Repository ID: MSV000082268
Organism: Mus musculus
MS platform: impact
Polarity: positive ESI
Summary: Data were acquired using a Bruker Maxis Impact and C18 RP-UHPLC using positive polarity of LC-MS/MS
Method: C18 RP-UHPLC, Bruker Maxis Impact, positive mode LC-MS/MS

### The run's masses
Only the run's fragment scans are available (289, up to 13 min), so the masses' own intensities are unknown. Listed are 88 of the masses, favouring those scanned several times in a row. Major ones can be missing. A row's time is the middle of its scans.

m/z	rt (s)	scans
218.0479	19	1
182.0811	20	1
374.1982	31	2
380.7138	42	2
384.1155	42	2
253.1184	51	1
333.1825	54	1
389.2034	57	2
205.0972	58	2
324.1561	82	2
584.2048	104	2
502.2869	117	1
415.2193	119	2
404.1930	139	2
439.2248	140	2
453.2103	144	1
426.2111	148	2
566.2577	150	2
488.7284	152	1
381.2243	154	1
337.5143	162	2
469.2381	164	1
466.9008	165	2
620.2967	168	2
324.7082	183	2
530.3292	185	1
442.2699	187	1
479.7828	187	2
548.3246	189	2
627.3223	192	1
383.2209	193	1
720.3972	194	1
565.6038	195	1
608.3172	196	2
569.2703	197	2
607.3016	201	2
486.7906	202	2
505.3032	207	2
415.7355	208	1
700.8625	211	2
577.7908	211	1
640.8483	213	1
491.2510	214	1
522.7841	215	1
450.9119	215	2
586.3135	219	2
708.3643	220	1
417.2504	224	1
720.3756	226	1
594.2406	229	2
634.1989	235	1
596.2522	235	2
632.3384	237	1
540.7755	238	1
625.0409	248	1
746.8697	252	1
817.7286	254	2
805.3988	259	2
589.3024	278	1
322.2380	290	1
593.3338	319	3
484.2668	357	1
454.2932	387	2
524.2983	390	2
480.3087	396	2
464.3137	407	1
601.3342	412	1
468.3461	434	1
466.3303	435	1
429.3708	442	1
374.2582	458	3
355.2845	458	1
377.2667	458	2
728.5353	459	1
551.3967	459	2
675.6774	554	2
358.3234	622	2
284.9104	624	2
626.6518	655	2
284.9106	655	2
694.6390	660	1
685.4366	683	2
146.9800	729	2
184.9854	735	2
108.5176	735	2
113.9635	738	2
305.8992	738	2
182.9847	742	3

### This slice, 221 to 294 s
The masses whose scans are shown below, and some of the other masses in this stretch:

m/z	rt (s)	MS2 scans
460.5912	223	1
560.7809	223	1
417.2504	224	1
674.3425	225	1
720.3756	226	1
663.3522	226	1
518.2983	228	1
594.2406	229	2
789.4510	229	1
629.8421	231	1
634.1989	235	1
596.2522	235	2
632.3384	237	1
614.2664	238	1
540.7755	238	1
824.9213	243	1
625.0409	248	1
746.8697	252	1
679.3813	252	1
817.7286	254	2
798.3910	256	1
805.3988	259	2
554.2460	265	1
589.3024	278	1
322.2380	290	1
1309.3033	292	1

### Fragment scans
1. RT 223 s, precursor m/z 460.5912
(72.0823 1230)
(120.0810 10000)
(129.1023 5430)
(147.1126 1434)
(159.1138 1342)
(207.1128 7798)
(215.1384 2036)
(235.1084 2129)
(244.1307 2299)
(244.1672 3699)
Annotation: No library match. Formula: undetermined. Low-mass fragments fit 147.1126 C6H15N2O2+, 129.1023 C6H13N2O+.

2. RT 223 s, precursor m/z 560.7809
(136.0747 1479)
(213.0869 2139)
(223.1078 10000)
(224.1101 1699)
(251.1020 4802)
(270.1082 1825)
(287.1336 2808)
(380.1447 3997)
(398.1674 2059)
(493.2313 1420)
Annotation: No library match. Formula: undetermined.

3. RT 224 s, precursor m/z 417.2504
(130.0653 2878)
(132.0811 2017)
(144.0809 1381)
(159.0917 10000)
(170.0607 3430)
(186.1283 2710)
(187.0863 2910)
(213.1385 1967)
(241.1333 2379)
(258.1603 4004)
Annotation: [M+H]+ of C22H32N4O4; a weak lead is CC(C)CC(NC(=O)C(NC(=O)C(N)Cc1c[nH]c2ccccc12)C(C)C)C(=O)O or something close to it.
Annotated peaks: m/z 130.0653 C9H8N+; m/z 132.0811 C9H10N+; m/z 144.0809 C10H10N+; m/z 159.0917 C10H11N2+; m/z 170.0607 C11H8NO+; m/z 186.1283 C13H16N+; m/z 187.0863 C11H11N2O+; m/z 213.1385 C14H17N2+; m/z 241.1333 C15H17N2O+; m/z 258.1603 C15H20N3O+
Chance of each structure for C22H32N4O4 [M+H]+: CC(C)CC(NC(=O)C(NC(=O)C(N)Cc1c[nH]c2ccccc12)C(C)C)C(=O)O: 24%; CCC(C)C(NC(=O)C(NC(=O)C(N)Cc1c[nH]c2ccccc12)C(C)C)C(=O)O: 7%; other: 69%

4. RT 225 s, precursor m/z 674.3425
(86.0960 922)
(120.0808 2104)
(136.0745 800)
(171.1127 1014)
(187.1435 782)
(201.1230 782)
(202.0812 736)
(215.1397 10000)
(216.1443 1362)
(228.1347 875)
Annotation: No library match. Formula: undetermined. Low-mass fragments fit 171.1127 C8H15N2O2+, 86.0960 C5H12N+.

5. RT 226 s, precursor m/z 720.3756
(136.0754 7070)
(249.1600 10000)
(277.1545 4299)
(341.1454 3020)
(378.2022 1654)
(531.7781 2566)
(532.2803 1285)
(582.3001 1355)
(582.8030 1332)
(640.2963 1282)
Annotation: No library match. Formula: undetermined. Low-mass fragments fit 136.0754 C8H10NO+. Possible markers: 136.0754 (tyrosine immonium).

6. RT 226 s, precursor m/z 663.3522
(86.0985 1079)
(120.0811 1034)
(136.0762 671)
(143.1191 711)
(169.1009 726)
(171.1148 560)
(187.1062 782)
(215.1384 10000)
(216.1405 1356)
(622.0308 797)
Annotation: [M+H]+ of C35H46N6O7; a weak lead is Tynorphin, CC(C)C(N)C(=O)NC(C(=O)NC(Cc1ccc(O)cc1)C(=O)N1CCCC1C(=O)NC(Cc1c[nH]c2ccccc12)C(=O)O)C(C)C or something close to it. A better scan would help confirm this.
Annotated peaks: m/z 136.0762 C8H10NO+; m/z 169.1009 C13H13+; m/z 215.1384 C10H19N2O3+

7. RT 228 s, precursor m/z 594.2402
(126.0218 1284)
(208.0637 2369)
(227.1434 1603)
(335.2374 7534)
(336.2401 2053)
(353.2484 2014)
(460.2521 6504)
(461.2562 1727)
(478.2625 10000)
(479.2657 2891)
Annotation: Likely formula C26H43NO10S2 ([M+H]+, ion C26H44NO10S2+).

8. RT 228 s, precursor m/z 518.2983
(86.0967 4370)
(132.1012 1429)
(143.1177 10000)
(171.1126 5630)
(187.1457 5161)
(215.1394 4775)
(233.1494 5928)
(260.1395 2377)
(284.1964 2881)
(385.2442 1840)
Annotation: Tentative composition C26H40N5O6+.
Annotated peaks: m/z 86.0967 C5H12N+; m/z 132.1012 C6H14NO2+; m/z 143.1177 C7H15N2O+; m/z 171.1126 C8H15N2O2+; m/z 215.1394 C10H19N2O3+; m/z 233.1494 C10H21N2O4+; m/z 260.1395 C14H18N3O2+; m/z 284.1964 C14H26N3O3+; m/z 385.2442 C18H33N4O5+

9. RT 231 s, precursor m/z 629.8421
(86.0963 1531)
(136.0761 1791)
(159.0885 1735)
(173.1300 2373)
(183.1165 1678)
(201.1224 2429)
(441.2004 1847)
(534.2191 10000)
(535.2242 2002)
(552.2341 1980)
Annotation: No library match. Formula: undetermined. Low-mass fragments fit 86.0963 C5H12N+. Possible markers: 86.0963 (leucine or isoleucine immonium).

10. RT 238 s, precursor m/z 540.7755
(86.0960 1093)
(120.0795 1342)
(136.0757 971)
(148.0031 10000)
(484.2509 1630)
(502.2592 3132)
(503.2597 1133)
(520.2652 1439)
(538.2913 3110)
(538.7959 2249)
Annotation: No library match. Formula: undetermined. Low-mass fragments fit 136.0757 C8H10NO+, 86.0960 C5H12N+.

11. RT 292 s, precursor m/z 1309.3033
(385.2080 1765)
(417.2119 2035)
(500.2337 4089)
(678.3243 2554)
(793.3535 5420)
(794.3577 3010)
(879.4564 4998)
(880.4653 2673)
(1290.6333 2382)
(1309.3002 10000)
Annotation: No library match. Formula: undetermined.

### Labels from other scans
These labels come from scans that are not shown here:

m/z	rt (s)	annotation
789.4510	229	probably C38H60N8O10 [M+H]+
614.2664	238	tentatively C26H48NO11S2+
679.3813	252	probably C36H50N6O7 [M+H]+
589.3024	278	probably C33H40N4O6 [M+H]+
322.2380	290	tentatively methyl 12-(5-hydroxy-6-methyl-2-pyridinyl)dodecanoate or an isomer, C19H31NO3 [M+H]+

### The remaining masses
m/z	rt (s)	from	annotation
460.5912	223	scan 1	not assigned
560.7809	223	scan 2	not assigned
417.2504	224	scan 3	tentatively CC(C)CC(NC(=O)C(NC(=O)C(N)Cc1c[nH]c2ccccc12)C(C)C)C(=O)O or an isomer, C22H32N4O4 [M+H]+
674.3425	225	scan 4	not assigned
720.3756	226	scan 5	not assigned
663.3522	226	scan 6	tentatively Tynorphin or an isomer, C35H46N6O7 [M+H]+
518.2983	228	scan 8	tentatively C26H40N5O6+
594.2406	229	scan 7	probably C26H43NO10S2 [M+H]+
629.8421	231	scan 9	not assigned
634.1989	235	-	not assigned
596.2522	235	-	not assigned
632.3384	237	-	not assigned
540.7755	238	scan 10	not assigned
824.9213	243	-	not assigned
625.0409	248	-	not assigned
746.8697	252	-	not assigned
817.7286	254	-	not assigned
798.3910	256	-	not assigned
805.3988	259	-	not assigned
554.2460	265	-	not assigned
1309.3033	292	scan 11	not assigned